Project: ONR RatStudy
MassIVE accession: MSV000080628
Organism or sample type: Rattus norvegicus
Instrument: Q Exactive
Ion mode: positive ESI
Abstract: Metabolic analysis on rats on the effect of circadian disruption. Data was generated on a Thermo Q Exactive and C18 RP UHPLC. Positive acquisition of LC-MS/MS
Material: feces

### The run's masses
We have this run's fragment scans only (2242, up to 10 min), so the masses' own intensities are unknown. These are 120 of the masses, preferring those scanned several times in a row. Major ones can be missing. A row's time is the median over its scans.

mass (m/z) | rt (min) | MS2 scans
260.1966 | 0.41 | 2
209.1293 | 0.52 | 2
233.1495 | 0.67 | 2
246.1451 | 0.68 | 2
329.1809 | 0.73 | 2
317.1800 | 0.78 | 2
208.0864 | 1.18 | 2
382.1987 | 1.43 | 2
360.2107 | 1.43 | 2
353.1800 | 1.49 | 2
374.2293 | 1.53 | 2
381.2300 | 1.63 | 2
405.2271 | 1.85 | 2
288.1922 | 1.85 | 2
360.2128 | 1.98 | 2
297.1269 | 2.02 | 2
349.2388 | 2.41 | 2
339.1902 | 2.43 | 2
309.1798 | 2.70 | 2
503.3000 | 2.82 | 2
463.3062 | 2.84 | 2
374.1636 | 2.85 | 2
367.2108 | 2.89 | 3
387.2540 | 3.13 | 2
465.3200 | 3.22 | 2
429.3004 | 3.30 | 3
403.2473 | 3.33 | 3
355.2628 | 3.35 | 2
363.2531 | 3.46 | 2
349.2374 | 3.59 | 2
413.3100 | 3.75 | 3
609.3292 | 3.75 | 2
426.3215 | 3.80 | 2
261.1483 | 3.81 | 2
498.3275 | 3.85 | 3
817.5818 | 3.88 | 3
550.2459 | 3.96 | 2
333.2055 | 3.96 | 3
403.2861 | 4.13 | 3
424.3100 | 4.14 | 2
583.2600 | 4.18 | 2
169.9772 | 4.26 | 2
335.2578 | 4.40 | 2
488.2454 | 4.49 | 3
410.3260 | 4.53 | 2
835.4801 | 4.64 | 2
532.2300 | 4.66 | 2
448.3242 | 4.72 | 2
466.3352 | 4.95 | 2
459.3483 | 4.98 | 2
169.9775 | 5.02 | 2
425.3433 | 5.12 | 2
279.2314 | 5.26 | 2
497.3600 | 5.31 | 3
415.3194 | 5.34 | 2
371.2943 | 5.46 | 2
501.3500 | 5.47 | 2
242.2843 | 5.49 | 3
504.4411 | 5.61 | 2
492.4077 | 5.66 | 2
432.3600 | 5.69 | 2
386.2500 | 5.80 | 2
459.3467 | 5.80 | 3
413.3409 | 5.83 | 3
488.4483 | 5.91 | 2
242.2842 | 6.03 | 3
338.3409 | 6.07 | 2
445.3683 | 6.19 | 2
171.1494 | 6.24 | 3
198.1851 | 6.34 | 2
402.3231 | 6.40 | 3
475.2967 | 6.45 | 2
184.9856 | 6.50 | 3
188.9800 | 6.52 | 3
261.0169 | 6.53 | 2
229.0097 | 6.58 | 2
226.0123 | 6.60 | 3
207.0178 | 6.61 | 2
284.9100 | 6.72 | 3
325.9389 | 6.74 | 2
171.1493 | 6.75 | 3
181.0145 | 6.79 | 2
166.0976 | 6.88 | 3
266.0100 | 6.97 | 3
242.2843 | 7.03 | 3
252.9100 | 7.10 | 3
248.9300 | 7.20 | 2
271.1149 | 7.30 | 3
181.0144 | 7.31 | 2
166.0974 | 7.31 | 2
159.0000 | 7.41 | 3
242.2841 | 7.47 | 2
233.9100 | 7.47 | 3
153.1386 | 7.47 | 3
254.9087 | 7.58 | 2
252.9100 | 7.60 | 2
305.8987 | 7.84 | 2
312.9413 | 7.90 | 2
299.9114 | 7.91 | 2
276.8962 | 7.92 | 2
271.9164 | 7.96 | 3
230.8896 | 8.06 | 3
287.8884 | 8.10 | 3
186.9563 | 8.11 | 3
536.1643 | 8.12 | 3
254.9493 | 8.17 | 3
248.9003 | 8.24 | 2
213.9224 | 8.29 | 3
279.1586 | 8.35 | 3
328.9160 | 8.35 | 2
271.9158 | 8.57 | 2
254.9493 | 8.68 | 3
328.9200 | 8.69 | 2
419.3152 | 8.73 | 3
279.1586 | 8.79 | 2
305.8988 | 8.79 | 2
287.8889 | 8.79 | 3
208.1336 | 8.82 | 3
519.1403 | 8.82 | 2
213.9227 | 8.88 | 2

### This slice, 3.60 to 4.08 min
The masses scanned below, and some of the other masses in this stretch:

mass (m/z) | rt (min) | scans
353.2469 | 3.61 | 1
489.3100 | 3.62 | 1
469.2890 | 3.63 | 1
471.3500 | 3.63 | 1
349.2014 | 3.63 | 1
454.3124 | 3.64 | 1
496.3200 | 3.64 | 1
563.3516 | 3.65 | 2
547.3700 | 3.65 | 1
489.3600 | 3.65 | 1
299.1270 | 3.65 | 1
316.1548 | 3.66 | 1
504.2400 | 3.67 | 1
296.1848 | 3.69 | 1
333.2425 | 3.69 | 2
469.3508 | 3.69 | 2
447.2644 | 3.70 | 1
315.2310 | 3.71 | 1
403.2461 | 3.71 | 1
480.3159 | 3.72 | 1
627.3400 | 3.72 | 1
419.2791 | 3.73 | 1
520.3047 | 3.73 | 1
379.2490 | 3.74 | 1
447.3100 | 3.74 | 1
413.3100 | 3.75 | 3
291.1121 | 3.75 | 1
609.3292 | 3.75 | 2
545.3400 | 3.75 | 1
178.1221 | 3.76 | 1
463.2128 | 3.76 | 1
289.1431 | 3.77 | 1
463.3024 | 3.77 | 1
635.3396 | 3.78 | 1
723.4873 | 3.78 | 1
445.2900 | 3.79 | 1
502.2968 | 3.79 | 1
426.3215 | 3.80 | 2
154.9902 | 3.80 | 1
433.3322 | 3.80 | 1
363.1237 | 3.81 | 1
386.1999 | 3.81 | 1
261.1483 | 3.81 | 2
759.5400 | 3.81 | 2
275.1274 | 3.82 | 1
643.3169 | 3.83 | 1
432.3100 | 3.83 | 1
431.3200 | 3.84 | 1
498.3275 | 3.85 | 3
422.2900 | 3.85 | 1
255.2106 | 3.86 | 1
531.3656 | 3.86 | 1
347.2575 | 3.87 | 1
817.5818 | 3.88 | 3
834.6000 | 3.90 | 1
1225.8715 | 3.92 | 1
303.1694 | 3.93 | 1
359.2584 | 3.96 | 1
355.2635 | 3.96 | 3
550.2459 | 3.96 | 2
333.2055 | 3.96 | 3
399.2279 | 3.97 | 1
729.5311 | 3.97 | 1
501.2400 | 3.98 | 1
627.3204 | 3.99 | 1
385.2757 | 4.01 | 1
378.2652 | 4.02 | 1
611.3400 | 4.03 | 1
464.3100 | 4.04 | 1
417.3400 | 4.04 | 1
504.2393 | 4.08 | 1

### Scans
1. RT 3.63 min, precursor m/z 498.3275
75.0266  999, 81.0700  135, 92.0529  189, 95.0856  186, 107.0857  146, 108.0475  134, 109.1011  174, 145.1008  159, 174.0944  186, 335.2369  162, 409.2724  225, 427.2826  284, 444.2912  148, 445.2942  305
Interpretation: By mass alone: 145.1008 C11H13+, 109.1011 C8H13+, 107.0857 C8H11+, 95.0856 C7H11+, 81.0700 C6H9+. Ranked ion formulas (unconfirmed): C27H48NO5S+ 0.20. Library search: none. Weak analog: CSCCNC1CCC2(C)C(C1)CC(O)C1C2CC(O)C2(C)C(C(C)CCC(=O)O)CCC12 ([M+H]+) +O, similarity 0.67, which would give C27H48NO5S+.

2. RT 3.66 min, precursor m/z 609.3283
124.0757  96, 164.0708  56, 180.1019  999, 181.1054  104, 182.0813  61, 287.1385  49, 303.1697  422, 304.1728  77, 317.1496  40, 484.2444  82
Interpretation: C33H45N4O7+; most likely C33H44N4O7 as [M+H]+. No structure assigned. Likely class: Tetrapyrroles and derivatives.
Peak formulas, by exact mass:
  124.0757: C7H10NO+
  164.0708: C9H10NO2+
  180.1019: C10H14NO2+
  182.0813: C9H12NO3+
  287.1385: C16H19N2O3+
  303.1697: C17H23N2O3+
  317.1496: C17H21N2O4+
  484.2444: C26H34N3O6+

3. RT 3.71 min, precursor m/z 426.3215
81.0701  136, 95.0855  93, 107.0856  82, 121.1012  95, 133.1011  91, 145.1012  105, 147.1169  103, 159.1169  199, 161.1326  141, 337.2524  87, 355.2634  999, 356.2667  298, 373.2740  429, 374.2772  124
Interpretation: Likely Muricholic acid, CC(CCC(=O)O)C1CCC2C3C(O)C(O)C4CC(O)CCC4(C)C3CCC12C (C24H40O5, [M+NH4]+). Likely class: Steroids and steroid derivatives.
Candidates for C24H40O5 [M+NH4]+, with the chance of each:
  0.72 Muricholic acid, CC(CCC(=O)O)C1CCC2C3C(O)C(O)C4CC(O)CCC4(C)C3CCC12C
  0.05 CC(CCC(=O)O)C1CCC2C3C(O)CC4CC(O)CCC4(C)C3C(O)CC12C
  0.23 not listed
Peak formulas, by exact mass:
  81.0701: C6H9+
  95.0855: C7H11+
  107.0856: C8H11+
  133.1011: C10H13+
  145.1012: C11H13+
  147.1169: C11H15+
  159.1169: C12H15+
  161.1326: C12H17+
  337.2524: C24H33O+
  355.2634: C24H35O2+
  373.2740: C24H37O3+ (loss of 2 H2O + NH3)

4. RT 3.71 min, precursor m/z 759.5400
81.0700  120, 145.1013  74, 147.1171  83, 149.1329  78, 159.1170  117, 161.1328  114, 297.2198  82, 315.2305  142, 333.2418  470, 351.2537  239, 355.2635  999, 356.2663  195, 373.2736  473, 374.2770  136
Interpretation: By mass alone: 161.1328 C12H17+, 159.1170 C12H15+, 149.1329 C11H17+, 147.1171 C11H15+, 145.1013 C11H13+, 81.0700 C6H9+. Formula: undetermined. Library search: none.

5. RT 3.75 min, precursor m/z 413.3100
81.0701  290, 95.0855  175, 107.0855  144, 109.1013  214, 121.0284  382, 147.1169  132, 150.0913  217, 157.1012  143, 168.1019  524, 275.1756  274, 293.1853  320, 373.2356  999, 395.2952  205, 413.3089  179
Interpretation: By mass alone: 157.1012 C12H13+, 147.1169 C11H15+, 109.1013 C8H13+, 107.0855 C8H11+, 95.0855 C7H11+, 81.0701 C6H9+. Formula: undetermined. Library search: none.

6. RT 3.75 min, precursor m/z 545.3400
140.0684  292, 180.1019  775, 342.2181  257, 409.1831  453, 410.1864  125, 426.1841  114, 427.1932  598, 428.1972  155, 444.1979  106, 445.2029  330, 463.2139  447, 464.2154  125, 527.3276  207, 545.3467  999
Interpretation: Neutral losses: H2O to 527.3276. Formula: undetermined. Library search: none.

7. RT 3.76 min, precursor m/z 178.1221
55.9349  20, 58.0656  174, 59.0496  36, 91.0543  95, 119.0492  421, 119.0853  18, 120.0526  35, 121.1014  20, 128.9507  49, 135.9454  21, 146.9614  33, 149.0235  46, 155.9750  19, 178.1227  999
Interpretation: [M]+ of C11H16NO; best candidate, uncertain: trimethyl(phenacyl)azanium, C[N+](C)(C)CC(=O)c1ccccc1.
Candidates for C11H16NO [M]+, with the chance of each:
  0.62 trimethyl(phenacyl)azanium, C[N+](C)(C)CC(=O)c1ccccc1
  0.38 not listed
Peak formulas, by exact mass:
  58.0656: C3H8N+
  59.0496: C3H7O+
  91.0543: C7H7+ (loss of C4H9NO)
  119.0492: C8H7O+ (loss of C3H9N)
  119.0853: C9H11+ (loss of C2H5NO)
  178.1227: precursor

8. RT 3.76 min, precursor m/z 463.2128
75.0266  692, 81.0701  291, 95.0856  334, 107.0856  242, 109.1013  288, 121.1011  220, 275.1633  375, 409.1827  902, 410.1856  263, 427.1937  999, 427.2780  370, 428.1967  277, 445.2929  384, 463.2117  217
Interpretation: Neutral losses: 2 H2O to 427.1937, 3 H2O to 409.1827. By mass alone: 109.1013 C8H13+, 107.0856 C8H11+, 95.0856 C7H11+, 81.0701 C6H9+. Formula: undetermined. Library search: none.

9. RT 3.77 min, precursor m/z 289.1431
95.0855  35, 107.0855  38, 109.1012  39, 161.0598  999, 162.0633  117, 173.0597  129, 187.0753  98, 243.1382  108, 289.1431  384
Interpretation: [M+H]+ of C17H20O4; best candidate, uncertain: CC1(C(=O)O)CCCC2(C)c3ccc(O)cc3C(=O)CC12. Likely class: Prenol lipids.
Candidates for C17H20O4 [M+H]+, with the chance of each:
  0.64 CC1(C(=O)O)CCCC2(C)c3ccc(O)cc3C(=O)CC12
  0.03 CC1(C(=O)O)CCCC2(C)c3cc(O)ccc3C(=O)CC12 (in silico)
  0.33 not listed
Peak formulas, by exact mass:
  161.0598: C10H9O2+
  173.0597: C11H9O2+
  187.0753: C12H11O2+
  243.1382: C16H19O2+ (loss of CH2O2)
  289.1431: precursor

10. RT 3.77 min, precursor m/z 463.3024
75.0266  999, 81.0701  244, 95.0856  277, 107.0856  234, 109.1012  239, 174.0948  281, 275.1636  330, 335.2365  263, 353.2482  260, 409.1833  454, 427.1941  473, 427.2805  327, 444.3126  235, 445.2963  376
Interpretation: Tentative composition C27H43O6+. This scan alone may not settle the call.
Peak formulas, by exact mass:
  81.0701: C6H9+
  95.0856: C7H11+
  107.0856: C8H11+
  109.1012: C8H13+
  275.1636: C17H23O3+
  335.2365: C24H31O+
  353.2482: C24H33O2+
  445.2963: C27H41O5+ (loss of H2O)

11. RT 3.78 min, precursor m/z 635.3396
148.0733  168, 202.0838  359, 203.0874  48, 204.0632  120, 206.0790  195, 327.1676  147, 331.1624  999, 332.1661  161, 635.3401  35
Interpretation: C33H48N4NaO7+; most likely C33H48N4O7 as [M+Na]+. No structure assigned. This scan alone may not settle the call.
Peak formulas, by exact mass:
  148.0733: C7H11NNaO+
  202.0838: C10H13NNaO2+
  204.0632: C9H11NNaO3+
  206.0790: C9H13NNaO3+
  635.3401: precursor

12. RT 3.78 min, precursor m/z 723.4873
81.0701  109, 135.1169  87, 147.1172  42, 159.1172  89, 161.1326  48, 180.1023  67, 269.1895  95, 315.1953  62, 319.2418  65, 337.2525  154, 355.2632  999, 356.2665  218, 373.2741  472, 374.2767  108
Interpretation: By mass alone: 159.1172 C12H15+, 135.1169 C10H15+, 81.0701 C6H9+. Formula: undetermined. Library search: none.

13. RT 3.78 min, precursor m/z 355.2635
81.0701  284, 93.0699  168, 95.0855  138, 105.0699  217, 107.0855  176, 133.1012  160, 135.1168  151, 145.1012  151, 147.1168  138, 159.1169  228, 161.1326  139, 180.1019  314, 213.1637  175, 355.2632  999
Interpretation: Composition C24H35O2+; not identified further. Likely class: Steroids and steroid derivatives.
Peak formulas, by exact mass:
  81.0701: C6H9+
  93.0699: C7H9+
  95.0855: C7H11+
  105.0699: C8H9+
  107.0855: C8H11+
  133.1012: C10H13+
  135.1168: C10H15+
  145.1012: C11H13+
  147.1168: C11H15+
  159.1169: C12H15+
  161.1326: C12H17+
  213.1637: C16H21+
  355.2632: precursor

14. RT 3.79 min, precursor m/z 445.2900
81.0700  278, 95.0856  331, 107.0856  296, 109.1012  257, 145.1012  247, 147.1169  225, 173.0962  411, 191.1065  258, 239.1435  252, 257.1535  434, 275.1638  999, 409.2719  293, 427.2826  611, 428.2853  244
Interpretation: Ranked ion formulas (unconfirmed): C22H41N2O7+ 0.71. The first would be C22H40N2O7 as [M+H]+. If C22H41N2O7+: assigned ions: 427.2826 C22H39N2O6+, 409.2719 C22H37N2O5+, 239.1435 C17H19O+, 191.1065 C12H15O2+, 173.0962 C12H13O+, 147.1169 C11H15+, 145.1012 C11H13+, 109.1012 C8H13+, 107.0856 C8H11+, 95.0856 C7H11+, 81.0700 C6H9+. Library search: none.

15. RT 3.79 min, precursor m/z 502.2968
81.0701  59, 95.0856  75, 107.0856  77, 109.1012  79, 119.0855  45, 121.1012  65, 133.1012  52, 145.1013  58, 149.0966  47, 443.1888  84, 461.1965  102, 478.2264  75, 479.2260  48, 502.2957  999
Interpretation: C27H45NNaO4S+; most likely C27H45NO4S as [M+Na]+. No structure assigned. Likely class: Steroids and steroid derivatives. Another ion of the same compound would help confirm this.
Peak formulas, by exact mass:
  81.0701: C6H9+
  95.0856: C7H11+
  107.0856: C8H11+
  109.1012: C8H13+
  119.0855: C9H11+
  133.1012: C10H13+
  145.1013: C11H13+
  149.0966: C10H13O+
  502.2957: precursor

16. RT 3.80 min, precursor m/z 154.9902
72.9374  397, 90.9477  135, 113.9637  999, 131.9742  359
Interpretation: Likely inorganic or metal-containing ion.

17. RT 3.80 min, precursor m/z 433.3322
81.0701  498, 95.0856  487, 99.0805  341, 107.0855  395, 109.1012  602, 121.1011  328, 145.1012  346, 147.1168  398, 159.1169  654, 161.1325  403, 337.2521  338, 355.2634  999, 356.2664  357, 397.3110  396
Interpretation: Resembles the [M+H-H2O]+ spectrum of Muricholic acid (CC(CCC(=O)O)C1CCC2C3C(O)C(O)C4CC(O)CCC4(C)C3CCC12C, m/z 391.2843); the precursor differs by +C3H6. That gives C27H45O4+. The scaffold is a hypothesis.
Peak formulas, by exact mass:
  95.0856: C7H11+
  107.0855: C8H11+
  109.1012: C8H13+
  145.1012: C11H13+
  147.1168: C11H15+
  159.1169: C12H15+
  161.1325: C12H17+
  337.2521: C24H33O+
  355.2634: C24H35O2+
  397.3110: C27H41O2+ (loss of 2 H2O)

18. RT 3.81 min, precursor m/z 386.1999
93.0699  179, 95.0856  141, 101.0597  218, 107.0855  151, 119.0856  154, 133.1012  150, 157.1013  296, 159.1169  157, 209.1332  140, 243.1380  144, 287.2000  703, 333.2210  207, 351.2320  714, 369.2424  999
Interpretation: By mass alone: 159.1169 C12H15+, 157.1013 C12H13+, 133.1012 C10H13+, 119.0856 C9H11+, 107.0855 C8H11+, 95.0856 C7H11+, 93.0699 C7H9+. Formula: undetermined. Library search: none.

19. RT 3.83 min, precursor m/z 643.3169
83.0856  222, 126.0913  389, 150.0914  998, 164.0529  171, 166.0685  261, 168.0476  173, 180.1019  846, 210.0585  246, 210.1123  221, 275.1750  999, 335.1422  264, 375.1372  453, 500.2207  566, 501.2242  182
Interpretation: C33H47N4O7S+; most likely C33H46N4O7S as [M+H]+. No structure assigned.
Peak formulas, by exact mass:
  83.0856: C6H11+
  126.0913: C7H12NO+
  150.0914: C9H12NO+
  164.0529: C9H10NS+
  166.0685: C9H12NS+
  168.0476: C8H10NOS+
  180.1019: C10H14NO2+
  210.0585: C10H12NO2S+
  210.1123: C11H16NO3+
  275.1750: C16H23N2O2+
  375.1372: C19H23N2O4S+
  500.2207: C26H34N3O5S+

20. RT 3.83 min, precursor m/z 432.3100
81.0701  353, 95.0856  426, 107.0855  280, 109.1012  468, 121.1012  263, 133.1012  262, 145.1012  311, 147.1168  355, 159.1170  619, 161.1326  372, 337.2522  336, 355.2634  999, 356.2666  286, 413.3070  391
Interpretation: Composition C26H42NO4+; not identified further. Likely class: Steroids and steroid derivatives.
Peak formulas, by exact mass:
  81.0701: C6H9+
  95.0856: C7H11+
  107.0855: C8H11+
  109.1012: C8H13+
  133.1012: C10H13+
  145.1012: C11H13+
  147.1168: C11H15+
  159.1170: C12H15+
  161.1326: C12H17+
  337.2522: C24H33O+
  355.2634: C24H35O2+ (loss of C2H7NO2)

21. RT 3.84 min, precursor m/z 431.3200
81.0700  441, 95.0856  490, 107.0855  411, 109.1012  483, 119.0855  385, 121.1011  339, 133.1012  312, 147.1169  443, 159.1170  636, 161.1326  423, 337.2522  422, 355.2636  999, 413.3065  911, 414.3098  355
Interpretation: By mass alone: 161.1326 C12H17+, 159.1170 C12H15+, 147.1169 C11H15+, 133.1012 C10H13+, 119.0855 C9H11+, 109.1012 C8H13+, 107.0855 C8H11+, 95.0856 C7H11+, 81.0700 C6H9+. Formula: undetermined. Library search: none.

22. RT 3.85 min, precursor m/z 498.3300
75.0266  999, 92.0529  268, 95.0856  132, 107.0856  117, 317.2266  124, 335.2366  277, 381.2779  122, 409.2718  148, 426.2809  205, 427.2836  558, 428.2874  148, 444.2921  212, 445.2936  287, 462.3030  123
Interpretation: By mass alone: 107.0856 C8H11+, 95.0856 C7H11+. Formula: undetermined. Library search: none.

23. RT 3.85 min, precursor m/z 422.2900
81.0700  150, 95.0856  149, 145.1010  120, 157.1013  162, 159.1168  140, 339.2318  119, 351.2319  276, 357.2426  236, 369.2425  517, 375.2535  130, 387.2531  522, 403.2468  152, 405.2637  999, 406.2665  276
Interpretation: C24H40NO5+; most likely C24H36O5 as [M+NH4]+. No structure assigned. Likely class: Steroids and steroid derivatives.
Peak formulas, by exact mass:
  81.0700: C6H9+
  95.0856: C7H11+
  145.1010: C11H13+
  157.1013: C12H13+
  159.1168: C12H15+
  339.2318: C23H31O2+
  351.2319: C24H31O2+
  357.2426: C23H33O3+
  369.2425: C24H33O3+ (loss of 2 H2O + NH3)
  375.2535: C23H35O4+ (loss of CH5NO)
  387.2531: C24H35O4+ (loss of H2O + NH3)
  405.2637: C24H37O5+ (loss of NH3)

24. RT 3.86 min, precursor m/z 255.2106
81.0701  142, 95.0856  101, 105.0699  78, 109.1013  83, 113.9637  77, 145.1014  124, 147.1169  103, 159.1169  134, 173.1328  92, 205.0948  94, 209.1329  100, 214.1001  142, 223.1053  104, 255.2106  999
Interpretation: Tentative composition C19H27+.
Peak formulas, by exact mass:
  81.0701: C6H9+
  95.0856: C7H11+
  105.0699: C8H9+
  109.1013: C8H13+
  145.1014: C11H13+
  147.1169: C11H15+
  159.1169: C12H15+ (loss of C7H12)
  173.1328: C13H17+ (loss of C6H10)
  255.2106: precursor

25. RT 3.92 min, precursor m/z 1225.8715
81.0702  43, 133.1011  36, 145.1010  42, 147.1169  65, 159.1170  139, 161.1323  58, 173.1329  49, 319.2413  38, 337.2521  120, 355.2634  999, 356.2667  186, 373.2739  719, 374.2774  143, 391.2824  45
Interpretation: By mass alone: 161.1323 C12H17+, 159.1170 C12H15+, 147.1169 C11H15+. Formula: undetermined. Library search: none.

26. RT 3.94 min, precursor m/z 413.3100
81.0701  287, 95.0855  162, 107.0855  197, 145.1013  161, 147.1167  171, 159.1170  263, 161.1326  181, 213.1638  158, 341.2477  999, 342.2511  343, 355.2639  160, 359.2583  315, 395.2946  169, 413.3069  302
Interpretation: By mass alone: 161.1326 C12H17+, 159.1170 C12H15+, 147.1167 C11H15+, 145.1013 C11H13+, 107.0855 C8H11+, 95.0855 C7H11+, 81.0701 C6H9+. Formula: undetermined. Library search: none.

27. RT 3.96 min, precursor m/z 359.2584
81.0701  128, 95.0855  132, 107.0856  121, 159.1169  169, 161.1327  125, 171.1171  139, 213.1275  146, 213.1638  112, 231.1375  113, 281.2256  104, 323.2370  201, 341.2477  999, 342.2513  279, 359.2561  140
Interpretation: Composition C23H35O3+; not identified further. Likely class: Steroids and steroid derivatives.
Peak formulas, by exact mass:
  81.0701: C6H9+
  95.0855: C7H11+
  107.0856: C8H11+
  159.1169: C12H15+
  161.1327: C12H17+
  171.1171: C13H15+
  213.1275: C15H17O+
  213.1638: C16H21+
  231.1375: C15H19O2+
  281.2256: C21H29+ (loss of C2H6O3)
  323.2370: C23H31O+ (loss of 2 H2O)
  341.2477: C23H33O2+ (loss of H2O)
  359.2561: precursor

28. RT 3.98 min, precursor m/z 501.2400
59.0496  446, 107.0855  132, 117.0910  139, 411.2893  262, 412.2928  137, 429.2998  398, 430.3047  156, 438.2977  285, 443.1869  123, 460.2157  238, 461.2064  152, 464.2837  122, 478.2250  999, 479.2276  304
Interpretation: By mass alone: 107.0855 C8H11+, 59.0496 C3H7O+. Formula: undetermined. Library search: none.

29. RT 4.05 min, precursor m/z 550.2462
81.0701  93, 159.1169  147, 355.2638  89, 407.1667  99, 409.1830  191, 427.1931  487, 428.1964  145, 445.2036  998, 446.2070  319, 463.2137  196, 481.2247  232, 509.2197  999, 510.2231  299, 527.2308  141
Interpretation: By mass alone: 159.1169 C12H15+, 81.0701 C6H9+. Formula: undetermined. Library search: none.

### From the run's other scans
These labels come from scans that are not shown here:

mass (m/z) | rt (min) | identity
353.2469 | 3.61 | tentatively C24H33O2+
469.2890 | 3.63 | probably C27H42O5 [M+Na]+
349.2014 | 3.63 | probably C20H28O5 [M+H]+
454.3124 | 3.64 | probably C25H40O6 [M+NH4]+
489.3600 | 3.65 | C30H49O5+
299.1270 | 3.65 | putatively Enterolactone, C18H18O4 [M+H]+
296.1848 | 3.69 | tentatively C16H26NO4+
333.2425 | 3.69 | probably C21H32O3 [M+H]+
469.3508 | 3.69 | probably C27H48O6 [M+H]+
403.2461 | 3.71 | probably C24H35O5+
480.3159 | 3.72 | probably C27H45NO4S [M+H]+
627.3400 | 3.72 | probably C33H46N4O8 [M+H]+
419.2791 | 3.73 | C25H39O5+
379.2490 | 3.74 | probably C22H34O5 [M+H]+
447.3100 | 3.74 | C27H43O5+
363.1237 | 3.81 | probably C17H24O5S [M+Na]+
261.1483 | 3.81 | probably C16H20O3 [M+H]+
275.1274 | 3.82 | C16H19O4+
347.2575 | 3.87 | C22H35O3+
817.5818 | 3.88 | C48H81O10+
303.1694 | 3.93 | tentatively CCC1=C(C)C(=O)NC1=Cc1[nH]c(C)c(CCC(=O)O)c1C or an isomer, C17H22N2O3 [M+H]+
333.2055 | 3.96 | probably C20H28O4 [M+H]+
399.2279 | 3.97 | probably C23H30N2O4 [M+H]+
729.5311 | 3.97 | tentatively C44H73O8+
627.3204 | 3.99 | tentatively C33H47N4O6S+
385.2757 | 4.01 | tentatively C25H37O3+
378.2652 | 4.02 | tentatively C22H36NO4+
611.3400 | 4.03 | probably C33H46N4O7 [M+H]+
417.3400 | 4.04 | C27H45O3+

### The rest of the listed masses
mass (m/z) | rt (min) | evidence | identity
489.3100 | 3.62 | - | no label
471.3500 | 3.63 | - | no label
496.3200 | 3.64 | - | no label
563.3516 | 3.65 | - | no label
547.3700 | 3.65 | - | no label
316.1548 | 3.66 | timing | probably [M+NH4]+ of the molecule that gives 299.1270 (putatively Enterolactone)
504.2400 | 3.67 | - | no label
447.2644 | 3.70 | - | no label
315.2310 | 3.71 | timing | probably [M+H-H2O]+ of the molecule that gives 333.2425 (C21H32O3)
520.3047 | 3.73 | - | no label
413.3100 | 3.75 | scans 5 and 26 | no label
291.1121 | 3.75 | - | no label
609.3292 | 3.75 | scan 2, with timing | probably [M+H-H2O]+ of the molecule that gives 627.3400 (C33H46N4O8)
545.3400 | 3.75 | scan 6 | no label
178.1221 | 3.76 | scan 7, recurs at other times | tentatively trimethyl(phenacyl)azanium, C11H16NO [M]+ (perhaps background, or a peak's tail)
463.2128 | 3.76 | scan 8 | no label
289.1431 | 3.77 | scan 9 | tentatively CC1(C(=O)O)CCCC2(C)c3ccc(O)cc3C(=O)CC12, C17H20O4 [M+H]+
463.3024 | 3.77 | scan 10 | tentatively C27H43O6+
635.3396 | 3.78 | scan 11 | probably C33H48N4O7 [M+Na]+
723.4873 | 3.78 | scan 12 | no label
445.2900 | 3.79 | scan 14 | no label
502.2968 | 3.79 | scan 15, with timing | probably [M+Na]+ of the molecule that gives 480.3159 (C27H45NO4S)
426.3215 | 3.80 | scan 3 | likely Muricholic acid, C24H40O5 [M+NH4]+
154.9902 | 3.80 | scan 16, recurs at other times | probably an inorganic or metal-containing ion (perhaps background, or a peak's tail)
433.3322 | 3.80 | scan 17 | C27H45O4+
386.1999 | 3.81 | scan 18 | no label
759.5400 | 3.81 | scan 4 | no label
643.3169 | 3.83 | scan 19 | probably C33H46N4O7S [M+H]+
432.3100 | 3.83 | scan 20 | C26H42NO4+
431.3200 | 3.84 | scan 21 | no label
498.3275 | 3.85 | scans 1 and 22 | no label
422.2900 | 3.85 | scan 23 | probably C24H36O5 [M+NH4]+
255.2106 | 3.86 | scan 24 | tentatively C19H27+
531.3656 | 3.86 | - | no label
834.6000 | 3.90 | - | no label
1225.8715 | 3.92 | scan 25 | no label
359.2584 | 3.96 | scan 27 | C23H35O3+
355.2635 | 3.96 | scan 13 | C24H35O2+
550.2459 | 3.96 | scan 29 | no label
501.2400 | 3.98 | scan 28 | no label
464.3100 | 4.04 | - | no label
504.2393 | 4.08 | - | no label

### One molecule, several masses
- At 3.65 min, 2 masses probably come from one molecule, putatively Enterolactone (C18H18O4): 299.1270 [M+H]+ and 316.1548 [M+NH4]+.
- At 3.69 min, 2 masses probably come from one molecule, C21H32O3: 333.2425 [M+H]+ and 315.2310 [M+H-H2O]+.
- At 3.72 min, 2 masses probably come from one molecule, C27H45NO4S: 480.3159 [M+H]+ and 502.2968 [M+Na]+.
- At 3.72 min, 2 masses probably come from one molecule, C33H46N4O8: 627.3400 [M+H]+ and 609.3292 [M+H-H2O]+.